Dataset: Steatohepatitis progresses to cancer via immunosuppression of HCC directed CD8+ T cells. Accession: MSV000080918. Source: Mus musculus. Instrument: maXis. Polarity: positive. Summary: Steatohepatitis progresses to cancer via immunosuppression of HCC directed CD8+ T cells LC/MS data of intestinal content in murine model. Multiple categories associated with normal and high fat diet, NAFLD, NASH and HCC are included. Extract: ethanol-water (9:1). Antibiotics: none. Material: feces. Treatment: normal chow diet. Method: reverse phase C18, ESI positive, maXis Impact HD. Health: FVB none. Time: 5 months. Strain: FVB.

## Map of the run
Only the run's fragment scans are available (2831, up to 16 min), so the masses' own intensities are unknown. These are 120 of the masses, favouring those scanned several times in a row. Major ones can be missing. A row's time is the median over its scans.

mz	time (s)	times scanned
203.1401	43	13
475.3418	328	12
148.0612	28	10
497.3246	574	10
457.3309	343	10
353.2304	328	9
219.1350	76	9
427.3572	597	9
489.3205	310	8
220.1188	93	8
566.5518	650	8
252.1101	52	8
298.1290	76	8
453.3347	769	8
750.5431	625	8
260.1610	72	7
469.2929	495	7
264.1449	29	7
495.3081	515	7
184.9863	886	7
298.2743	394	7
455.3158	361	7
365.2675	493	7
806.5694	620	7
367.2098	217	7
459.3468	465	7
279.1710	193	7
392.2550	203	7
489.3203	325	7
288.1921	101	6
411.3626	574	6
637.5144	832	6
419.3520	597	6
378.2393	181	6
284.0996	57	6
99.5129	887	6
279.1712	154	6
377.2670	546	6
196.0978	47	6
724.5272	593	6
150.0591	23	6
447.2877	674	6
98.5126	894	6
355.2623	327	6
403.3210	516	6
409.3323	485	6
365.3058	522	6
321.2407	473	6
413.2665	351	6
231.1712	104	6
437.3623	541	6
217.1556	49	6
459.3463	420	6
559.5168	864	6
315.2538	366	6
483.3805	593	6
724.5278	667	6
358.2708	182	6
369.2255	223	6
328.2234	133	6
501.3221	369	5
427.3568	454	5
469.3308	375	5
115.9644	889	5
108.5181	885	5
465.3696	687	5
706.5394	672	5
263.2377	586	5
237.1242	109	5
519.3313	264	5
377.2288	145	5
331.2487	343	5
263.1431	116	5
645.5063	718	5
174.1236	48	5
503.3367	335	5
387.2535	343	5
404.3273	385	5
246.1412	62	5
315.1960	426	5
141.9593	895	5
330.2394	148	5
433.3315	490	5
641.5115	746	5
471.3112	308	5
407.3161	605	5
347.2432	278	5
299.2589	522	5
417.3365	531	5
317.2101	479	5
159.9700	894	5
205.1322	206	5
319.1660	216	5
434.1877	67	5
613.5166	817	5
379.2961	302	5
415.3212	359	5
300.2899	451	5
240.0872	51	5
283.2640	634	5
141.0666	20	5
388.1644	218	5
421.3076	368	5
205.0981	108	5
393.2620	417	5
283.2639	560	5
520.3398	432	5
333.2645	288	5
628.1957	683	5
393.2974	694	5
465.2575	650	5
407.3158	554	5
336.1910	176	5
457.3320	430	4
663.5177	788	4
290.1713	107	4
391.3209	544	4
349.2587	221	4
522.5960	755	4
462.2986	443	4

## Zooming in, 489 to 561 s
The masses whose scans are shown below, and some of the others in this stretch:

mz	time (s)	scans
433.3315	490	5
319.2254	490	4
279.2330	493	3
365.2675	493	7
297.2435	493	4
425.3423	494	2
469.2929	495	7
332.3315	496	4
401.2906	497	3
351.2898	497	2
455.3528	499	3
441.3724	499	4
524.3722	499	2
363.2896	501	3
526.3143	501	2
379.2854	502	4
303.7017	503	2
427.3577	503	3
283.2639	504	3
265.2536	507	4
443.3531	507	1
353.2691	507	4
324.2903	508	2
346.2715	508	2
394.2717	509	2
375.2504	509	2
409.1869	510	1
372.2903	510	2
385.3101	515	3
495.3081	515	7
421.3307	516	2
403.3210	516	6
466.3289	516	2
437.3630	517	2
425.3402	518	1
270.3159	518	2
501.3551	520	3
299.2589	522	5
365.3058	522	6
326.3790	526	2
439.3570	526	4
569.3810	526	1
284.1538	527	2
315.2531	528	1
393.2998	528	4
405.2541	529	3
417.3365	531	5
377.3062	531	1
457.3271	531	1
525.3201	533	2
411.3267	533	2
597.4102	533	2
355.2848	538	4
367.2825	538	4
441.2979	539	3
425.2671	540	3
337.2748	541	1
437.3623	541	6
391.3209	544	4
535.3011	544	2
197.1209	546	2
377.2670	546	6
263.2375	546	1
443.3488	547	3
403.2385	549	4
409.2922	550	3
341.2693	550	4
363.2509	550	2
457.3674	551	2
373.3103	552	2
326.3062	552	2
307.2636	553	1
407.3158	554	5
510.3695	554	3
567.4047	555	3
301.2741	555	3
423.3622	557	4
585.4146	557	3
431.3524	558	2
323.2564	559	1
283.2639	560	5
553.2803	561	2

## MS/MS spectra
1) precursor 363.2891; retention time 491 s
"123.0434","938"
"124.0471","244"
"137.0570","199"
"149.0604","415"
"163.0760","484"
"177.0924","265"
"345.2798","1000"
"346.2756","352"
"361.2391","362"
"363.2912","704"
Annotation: Ion formula C23H39O3+; adduct and structure open.

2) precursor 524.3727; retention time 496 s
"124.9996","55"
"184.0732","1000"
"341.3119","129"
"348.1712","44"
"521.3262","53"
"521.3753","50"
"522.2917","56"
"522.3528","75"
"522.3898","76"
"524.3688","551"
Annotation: No confident formula. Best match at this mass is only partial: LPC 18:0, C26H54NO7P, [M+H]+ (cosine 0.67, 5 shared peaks).

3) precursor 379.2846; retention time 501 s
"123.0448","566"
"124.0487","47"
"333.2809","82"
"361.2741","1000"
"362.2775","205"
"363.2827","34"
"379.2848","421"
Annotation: Ion C23H39O4+, likely [M+H]+ of C23H38O4; structure open. Estimated probability 0.99.
Structure candidates for C23H38O4 [M+H]+, most likely first:
  17-(3,5-dihydroxyphenyl)heptadecanoic acid, O=C(O)CCCCCCCCCCCCCCCCc1cc(O)cc(O)c1 (in silico): 0.10
  something else: 0.90
Peak formulas, by exact mass:
  123.0448 C7H7O2+
  333.2809 C22H37O2+ (loss of CH2O2)
  361.2741 C23H37O3+ (loss of H2O)
  379.2848 precursor

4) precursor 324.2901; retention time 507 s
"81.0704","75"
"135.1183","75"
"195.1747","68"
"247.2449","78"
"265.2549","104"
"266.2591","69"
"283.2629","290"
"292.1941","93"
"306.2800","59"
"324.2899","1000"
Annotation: Ion formula C20H38NO2+; adduct and structure open. Estimated probability 0.98.
Peak formulas, by exact mass:
  81.0704 C6H9+
  135.1183 C10H15+
  195.1747 C13H23O+
  265.2549 C18H33O+ (loss of C2H5NO)
  283.2629 C18H35O2+ (loss of C2H3N)
  306.2800 C20H36NO+ (loss of H2O)
  324.2899 precursor

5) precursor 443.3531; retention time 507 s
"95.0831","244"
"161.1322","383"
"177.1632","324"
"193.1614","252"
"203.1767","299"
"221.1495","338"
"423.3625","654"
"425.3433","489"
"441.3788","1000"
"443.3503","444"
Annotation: Ion formula C29H47O3+; adduct and structure open. Some main peaks are unassigned, so the spectrum may be mixed.

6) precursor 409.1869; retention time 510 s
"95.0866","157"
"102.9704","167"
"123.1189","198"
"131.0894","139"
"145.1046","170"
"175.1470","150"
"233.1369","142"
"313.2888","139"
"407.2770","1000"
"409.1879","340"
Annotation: By mass alone: 95.0866 C7H11+. No confident formula. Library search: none.

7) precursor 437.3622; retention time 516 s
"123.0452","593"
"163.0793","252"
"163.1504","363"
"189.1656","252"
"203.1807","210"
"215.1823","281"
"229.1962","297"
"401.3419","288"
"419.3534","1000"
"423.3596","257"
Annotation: Ion formula C27H49O4+; adduct and structure open. Estimated probability 0.92. Likely class: Steroids and steroid derivatives.
Structure candidates for C27H48O4 [M+H]+, most likely first:
  CC(CCC(O)C(C)(C)O)C1CCC2C3C(O)CC4CC(O)CCC4(C)C3CCC12C: 0.06
  5beta-cholestane-3alpha,7alpha,24,26-tetrol, CC(CO)C(O)CCC(C)C1CCC2C3C(O)CC4CC(O)CCC4(C)C3CCC12C: 0.05
  CC(CCCC(CO)CO)C1CCC2C3C(O)CC4CC(O)CCC4(C)C3CCC12C: 0.04
  5beta-Cholestane-3alpha,7alpha,25,26-tetrol, CC(CCCC(C)(O)CO)C1CCC2C3C(O)CC4CC(O)CCC4(C)C3CCC12C: 0.03
  something else: 0.82
Peak formulas, by exact mass:
  123.0452 C7H7O2+
  189.1656 C14H21+
  203.1807 C15H23+
  229.1962 C17H25+
  401.3419 C27H45O2+ (loss of 2 H2O)
  419.3534 C27H47O3+ (loss of H2O)

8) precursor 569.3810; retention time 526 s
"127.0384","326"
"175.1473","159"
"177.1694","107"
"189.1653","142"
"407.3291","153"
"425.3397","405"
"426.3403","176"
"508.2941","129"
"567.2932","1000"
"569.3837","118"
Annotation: Mass differences fit C6H10O5 to 407.3291. No confident formula. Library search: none.

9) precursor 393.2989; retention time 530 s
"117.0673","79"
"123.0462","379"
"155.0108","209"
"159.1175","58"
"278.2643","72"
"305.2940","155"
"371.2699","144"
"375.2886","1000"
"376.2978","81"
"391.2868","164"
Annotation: Ion formula probably C24H41O4+.

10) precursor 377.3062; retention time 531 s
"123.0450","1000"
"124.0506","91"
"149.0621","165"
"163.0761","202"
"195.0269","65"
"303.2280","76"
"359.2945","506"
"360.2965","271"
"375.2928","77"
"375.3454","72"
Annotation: Ion C24H41O3+, likely [M+H]+ of C24H40O3; structure open. Estimated probability 0.84.
Peak formulas, by exact mass:
  123.0450 C7H7O2+
  163.0761 C10H11O2+
  359.2945 C24H39O2+ (loss of H2O)

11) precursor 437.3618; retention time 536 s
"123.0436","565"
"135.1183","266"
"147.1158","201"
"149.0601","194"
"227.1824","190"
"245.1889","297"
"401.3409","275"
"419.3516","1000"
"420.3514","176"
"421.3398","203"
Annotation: Ion formula probably C27H49O4+.

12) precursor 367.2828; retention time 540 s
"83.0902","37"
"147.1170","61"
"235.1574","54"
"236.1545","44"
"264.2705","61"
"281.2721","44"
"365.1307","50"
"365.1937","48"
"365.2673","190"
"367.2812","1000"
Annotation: By mass alone: 147.1170 C11H15+. No confident formula. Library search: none.

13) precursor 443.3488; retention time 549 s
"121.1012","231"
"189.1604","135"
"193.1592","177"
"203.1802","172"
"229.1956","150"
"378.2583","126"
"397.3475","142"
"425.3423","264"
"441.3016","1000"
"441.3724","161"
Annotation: By mass alone: 121.1012 C9H13+. No confident formula. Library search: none.

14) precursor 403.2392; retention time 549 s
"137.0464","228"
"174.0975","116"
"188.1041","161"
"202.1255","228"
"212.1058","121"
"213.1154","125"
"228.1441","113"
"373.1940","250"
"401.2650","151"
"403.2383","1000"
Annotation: Ion formula probably C26H31N2O2+.

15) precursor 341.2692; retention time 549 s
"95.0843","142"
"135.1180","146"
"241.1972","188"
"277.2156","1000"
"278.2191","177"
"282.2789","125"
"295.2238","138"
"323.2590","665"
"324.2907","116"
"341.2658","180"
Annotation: Ion formula C20H37O4+; adduct and structure open. This scan alone may not settle the call.

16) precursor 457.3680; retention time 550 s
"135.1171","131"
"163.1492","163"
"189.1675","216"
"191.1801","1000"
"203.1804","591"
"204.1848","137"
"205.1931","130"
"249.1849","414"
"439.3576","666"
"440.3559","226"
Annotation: [M+H]+ of C30H48O3; a weak lead is Oleanolic acid, CC1(C)CCC2(C(=O)O)CCC3(C)C(=CCC4C5(C)CCC(O)C(C)(C)C5CCC43C)C2C1 or something close to it. Estimated probability 0.65. Likely class: Prenol lipids.
Structure candidates for C30H48O3 [M+H]+, most likely first:
  Oleanolic acid, CC1(C)CCC2(C(=O)O)CCC3(C)C(=CCC4C5(C)CCC(O)C(C)(C)C5CCC43C)C2C1: 0.20
  Ursolic acid, CC1CCC2(C(=O)O)CCC3(C)C(=CCC4C5(C)CCC(O)C(C)(C)C5CCC43C)C2C1C: 0.12
  Katonic acid, CC1(C(=O)O)CCC2(C)CCC3(C)C(=CCC4C5(C)CCC(O)C(C)(C)C5CCC43C)C2C1: 0.07
  Ursolic acid (Malol), CC1CC(C(=O)O)C2CCC3(C)C(=CCC4C5(C)CCC(O)C(C)(C)C5CCC43C)C2C1C: 0.05
  Oleanolic Acid (Caryophyllin), CC1(C)CC(C(=O)O)C2CCC3(C)C(=CCC4C5(C)CCC(O)C(C)(C)C5CCC43C)C2C1: 0.05
  something else: 0.51
Peak formulas, by exact mass:
  135.1171 C10H15+
  163.1492 C12H19+
  191.1801 C14H23+
  203.1804 C15H23+
  249.1849 C16H25O2+
  439.3576 C30H47O2+ (loss of H2O)

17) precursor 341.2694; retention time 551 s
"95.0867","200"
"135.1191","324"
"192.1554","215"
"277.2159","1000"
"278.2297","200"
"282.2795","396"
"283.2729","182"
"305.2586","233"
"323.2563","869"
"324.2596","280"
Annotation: Ion formula probably C20H37O4+.

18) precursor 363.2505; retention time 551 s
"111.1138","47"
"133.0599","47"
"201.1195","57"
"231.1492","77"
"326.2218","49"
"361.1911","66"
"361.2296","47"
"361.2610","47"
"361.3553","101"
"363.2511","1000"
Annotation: Ion formula probably C20H36NaO4+. This scan alone may not settle the call.

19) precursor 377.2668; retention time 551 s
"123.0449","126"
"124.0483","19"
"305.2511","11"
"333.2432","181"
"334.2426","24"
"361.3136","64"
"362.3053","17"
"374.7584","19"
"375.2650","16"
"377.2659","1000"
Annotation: Ion formula probably C21H38NaO4+. This scan alone may not settle the call.

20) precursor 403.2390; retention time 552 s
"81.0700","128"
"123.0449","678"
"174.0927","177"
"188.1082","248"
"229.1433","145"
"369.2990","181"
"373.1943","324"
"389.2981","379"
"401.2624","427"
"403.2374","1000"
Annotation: Ion formula probably C26H31N2O2+. This scan alone may not settle the call.

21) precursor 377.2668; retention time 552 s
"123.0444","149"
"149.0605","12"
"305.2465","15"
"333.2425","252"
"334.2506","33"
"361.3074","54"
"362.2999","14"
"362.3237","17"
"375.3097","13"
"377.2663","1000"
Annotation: A weak lead: MG 18:2, C21H38O4, [M+Na]+. Estimated probability 0.55.
Peak formulas, by exact mass:
  123.0444 C7H7O2+
  149.0605 C9H9O2+
  305.2465 C18H34NaO2+ (loss of C3H4O2)
  377.2663 precursor

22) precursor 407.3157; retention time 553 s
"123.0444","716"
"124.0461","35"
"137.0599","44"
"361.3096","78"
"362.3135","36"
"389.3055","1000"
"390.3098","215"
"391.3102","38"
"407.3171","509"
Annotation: Ion C25H43O4+, likely [M+H]+ of C25H42O4; structure open. This scan alone may not settle the call. Estimated probability 0.78.
Peak formulas, by exact mass:
  123.0444 C7H7O2+
  137.0599 C8H9O2+
  389.3055 C25H41O3+ (loss of H2O)
  407.3171 precursor

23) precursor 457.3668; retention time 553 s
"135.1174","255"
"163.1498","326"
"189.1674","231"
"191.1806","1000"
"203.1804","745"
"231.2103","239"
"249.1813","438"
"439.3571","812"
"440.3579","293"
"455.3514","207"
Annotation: Ion formula C30H49O3+; adduct and structure open. Estimated probability 1.00. Likely class: Prenol lipids.
Structure candidates for C30H48O3 [M+H]+, most likely first:
  Katonic acid, CC1(C(=O)O)CCC2(C)CCC3(C)C(=CCC4C5(C)CCC(O)C(C)(C)C5CCC43C)C2C1: 0.19
  Ursolic acid (Malol), CC1CC(C(=O)O)C2CCC3(C)C(=CCC4C5(C)CCC(O)C(C)(C)C5CCC43C)C2C1C: 0.08
  Oleanolic acid, CC1(C)CCC2(C(=O)O)CCC3(C)C(=CCC4C5(C)CCC(O)C(C)(C)C5CCC43C)C2C1: 0.05
  something else: 0.68
Peak formulas, by exact mass:
  135.1174 C10H15+
  163.1498 C12H19+
  191.1806 C14H23+
  203.1804 C15H23+
  439.3571 C30H47O2+ (loss of H2O)

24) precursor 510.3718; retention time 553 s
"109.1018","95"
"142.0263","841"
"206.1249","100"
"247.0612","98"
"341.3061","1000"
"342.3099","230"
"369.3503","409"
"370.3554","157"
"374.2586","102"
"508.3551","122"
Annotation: Ion formula C29H53NO4P+; adduct and structure open. This scan alone may not settle the call.

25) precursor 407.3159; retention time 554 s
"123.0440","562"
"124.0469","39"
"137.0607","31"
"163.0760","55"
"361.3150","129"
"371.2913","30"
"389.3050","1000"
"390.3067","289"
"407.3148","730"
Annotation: Ion C25H43O4+, likely [M+H]+ of C25H42O4; structure open. This scan alone may not settle the call. Estimated probability 0.78.
Peak formulas, by exact mass:
  123.0440 C7H7O2+
  163.0760 C10H11O2+
  389.3050 C25H41O3+ (loss of H2O)
  407.3148 precursor

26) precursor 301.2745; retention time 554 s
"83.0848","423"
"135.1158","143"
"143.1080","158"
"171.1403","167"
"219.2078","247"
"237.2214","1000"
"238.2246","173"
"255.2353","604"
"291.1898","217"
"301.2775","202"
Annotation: Ion formula C18H37O3+; adduct and structure open. This scan alone may not settle the call.

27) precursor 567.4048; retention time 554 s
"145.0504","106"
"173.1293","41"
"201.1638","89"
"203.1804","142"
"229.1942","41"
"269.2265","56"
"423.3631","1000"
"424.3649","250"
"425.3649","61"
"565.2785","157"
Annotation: Ion formula probably C36H55O5+. Estimated probability 0.88.
Structure candidates for C36H56O6 [M+H-H2O]+, most likely first:
  CC1=C(O)C(=O)CC(OC2CC(C)(C)CC3C4=CCC5C6(C)CCC(O)C(C)(CO)C6CCC5(C)C4(C)CCC23C)O1: 0.14
  something else: 0.86
Peak formulas, by exact mass:
  145.0504 C6H9O4+
  201.1638 C15H21+
  203.1804 C15H23+
  269.2265 C20H29+
  423.3631 C30H47O+

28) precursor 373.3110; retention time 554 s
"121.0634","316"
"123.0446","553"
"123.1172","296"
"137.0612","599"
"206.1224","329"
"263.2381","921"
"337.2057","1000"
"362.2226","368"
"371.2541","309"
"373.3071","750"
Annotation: By mass alone: 137.0612 C8H9O2+, 123.1172 C9H15+. No confident formula. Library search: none.

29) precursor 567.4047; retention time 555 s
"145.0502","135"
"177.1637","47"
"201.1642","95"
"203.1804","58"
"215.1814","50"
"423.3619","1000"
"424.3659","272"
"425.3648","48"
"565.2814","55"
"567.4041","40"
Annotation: Ion formula probably C36H55O5+. Estimated probability 0.88. Likely class: Prenol lipids.
Structure candidates for C36H56O6 [M+H-H2O]+, most likely first:
  CC1=C(O)C(=O)CC(OC2CC(C)(C)CC3C4=CCC5C6(C)CCC(O)C(C)(CO)C6CCC5(C)C4(C)CCC23C)O1: 0.14
  something else: 0.86
Peak formulas, by exact mass:
  145.0502 C6H9O4+
  177.1637 C13H21+
  201.1642 C15H21+
  203.1804 C15H23+
  215.1814 C16H23+
  423.3619 C30H47O+
  567.4041 precursor

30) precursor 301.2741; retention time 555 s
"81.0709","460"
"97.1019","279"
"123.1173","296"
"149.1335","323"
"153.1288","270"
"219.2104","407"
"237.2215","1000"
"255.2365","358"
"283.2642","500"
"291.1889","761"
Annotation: Ion formula C18H37O3+; adduct and structure open.

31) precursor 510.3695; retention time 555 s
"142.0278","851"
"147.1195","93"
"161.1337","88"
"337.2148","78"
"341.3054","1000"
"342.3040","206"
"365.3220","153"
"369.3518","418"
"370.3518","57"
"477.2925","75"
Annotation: Ion formula C29H53NO4P+; adduct and structure open. Estimated probability 0.98. Likely class: Steroids and steroid derivatives.
Peak formulas, by exact mass:
  142.0278 C2H9NO4P+
  161.1337 C12H17+
  365.3220 C27H41+
  369.3518 C27H45+

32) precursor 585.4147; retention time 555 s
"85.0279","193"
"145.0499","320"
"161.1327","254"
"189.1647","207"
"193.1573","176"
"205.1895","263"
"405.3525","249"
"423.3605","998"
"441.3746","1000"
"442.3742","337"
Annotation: Ion formula probably C36H57O6+.

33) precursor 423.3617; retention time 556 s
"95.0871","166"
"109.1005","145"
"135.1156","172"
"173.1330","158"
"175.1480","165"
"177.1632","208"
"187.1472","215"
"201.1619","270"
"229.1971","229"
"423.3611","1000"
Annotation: By mass alone: 173.1330 C13H17+. No confident formula. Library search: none.

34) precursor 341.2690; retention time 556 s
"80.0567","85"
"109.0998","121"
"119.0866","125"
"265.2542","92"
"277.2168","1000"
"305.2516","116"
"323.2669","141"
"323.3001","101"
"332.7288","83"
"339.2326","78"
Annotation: Ion C20H37O4+, likely [M+H]+ of C20H36O4; structure open. Estimated probability 0.72.
Peak formulas, by exact mass:
  119.0866 C9H11+
  265.2542 C18H33O+ (loss of C2H4O3)
  277.2168 C18H29O2+

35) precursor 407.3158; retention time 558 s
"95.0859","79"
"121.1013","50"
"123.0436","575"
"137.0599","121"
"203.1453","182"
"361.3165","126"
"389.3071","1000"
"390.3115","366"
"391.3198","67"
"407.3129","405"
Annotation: Ion formula probably C25H43O4+. This scan alone may not settle the call.

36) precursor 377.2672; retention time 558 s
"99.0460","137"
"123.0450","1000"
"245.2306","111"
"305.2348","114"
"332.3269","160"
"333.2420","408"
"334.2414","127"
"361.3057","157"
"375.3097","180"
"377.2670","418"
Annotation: A weak lead: MG 18:2, C21H38O4, [M+Na]+. This scan alone may not settle the call. Estimated probability 0.52.
Peak formulas, by exact mass:
  123.0450 C7H7O2+
  333.2420 C19H34NaO3+ (loss of C2H4O)
  377.2670 precursor

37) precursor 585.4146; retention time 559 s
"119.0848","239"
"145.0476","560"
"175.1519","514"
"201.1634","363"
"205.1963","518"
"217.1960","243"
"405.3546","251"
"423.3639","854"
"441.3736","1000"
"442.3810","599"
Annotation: Ion formula probably C36H57O6+.

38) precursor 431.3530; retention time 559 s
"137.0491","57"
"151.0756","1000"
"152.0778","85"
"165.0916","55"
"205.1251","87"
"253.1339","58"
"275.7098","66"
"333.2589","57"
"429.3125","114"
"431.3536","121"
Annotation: Ion formula probably C28H47O3+. Estimated probability 0.60.
Peak formulas, by exact mass:
  151.0756 C9H11O2+
  165.0916 C10H13O2+
  333.2589 C25H33+
  431.3536 precursor

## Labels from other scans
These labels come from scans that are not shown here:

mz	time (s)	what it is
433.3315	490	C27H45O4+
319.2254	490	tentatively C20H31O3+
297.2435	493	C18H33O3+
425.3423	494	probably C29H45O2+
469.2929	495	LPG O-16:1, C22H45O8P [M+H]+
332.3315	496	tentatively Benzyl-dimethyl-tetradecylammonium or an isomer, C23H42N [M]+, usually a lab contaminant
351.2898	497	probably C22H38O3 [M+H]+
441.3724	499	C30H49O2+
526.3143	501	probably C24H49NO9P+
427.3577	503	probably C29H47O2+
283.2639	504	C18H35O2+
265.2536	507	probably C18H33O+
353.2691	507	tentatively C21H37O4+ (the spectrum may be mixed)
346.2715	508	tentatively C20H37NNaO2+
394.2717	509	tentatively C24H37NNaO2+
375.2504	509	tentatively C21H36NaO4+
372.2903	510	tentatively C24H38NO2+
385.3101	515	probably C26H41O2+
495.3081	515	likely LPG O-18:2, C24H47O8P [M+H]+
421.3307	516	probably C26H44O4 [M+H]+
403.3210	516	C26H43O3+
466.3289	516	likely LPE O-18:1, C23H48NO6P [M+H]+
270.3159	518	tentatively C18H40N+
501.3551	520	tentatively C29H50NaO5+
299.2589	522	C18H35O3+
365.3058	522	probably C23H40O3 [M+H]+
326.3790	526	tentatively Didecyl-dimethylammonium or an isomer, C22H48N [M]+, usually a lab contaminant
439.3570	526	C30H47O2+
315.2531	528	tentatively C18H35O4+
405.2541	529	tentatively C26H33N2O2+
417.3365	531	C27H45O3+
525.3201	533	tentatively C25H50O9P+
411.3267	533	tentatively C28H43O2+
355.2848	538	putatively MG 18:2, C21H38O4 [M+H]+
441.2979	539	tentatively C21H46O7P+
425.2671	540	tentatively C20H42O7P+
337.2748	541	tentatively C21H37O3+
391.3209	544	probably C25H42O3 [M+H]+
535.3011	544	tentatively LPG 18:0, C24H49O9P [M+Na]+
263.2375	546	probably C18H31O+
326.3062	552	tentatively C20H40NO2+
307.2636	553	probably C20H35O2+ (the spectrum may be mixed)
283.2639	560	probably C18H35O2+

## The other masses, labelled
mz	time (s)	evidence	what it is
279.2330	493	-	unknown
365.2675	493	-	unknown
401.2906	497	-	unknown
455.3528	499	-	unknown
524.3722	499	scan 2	unknown
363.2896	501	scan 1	probably C23H39O3+
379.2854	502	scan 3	probably C23H38O4 [M+H]+
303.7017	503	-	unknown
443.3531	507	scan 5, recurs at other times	probably C29H47O3+ (the spectrum may be mixed) (perhaps background, or a peak's tail)
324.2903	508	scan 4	C20H38NO2+
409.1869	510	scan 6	unknown
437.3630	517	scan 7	C27H49O4+
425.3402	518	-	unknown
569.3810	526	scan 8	unknown
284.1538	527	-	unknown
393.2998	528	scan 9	tentatively C24H41O4+
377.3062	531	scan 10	probably C24H40O3 [M+H]+
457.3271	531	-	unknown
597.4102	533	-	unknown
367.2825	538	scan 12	unknown
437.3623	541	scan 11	tentatively C27H49O4+
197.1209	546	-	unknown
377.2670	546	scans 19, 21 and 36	tentatively MG 18:2, C21H38O4 [M+Na]+
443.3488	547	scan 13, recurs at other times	unknown (perhaps background, or a peak's tail)
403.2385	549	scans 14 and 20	tentatively C26H31N2O2+
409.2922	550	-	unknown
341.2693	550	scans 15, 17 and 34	probably C20H36O4 [M+H]+
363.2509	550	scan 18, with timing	probably [M+Na]+ of the molecule that gives 341.2693 (C20H36O4)
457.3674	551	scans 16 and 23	tentatively Oleanolic acid or an isomer, C30H48O3 [M+H]+
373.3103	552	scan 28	unknown
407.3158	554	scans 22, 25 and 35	probably C25H42O4 [M+H]+
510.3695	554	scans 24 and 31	probably C29H53NO4P+
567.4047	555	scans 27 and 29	tentatively C36H55O5+
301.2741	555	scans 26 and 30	probably C18H37O3+
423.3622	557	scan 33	unknown
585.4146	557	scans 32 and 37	tentatively C36H57O6+
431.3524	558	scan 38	tentatively C28H47O3+
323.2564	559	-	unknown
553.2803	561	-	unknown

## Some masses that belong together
- At 550 s, 2 masses probably come from one molecule, C20H36O4: 341.2693 [M+H]+ and 363.2509 [M+Na]+.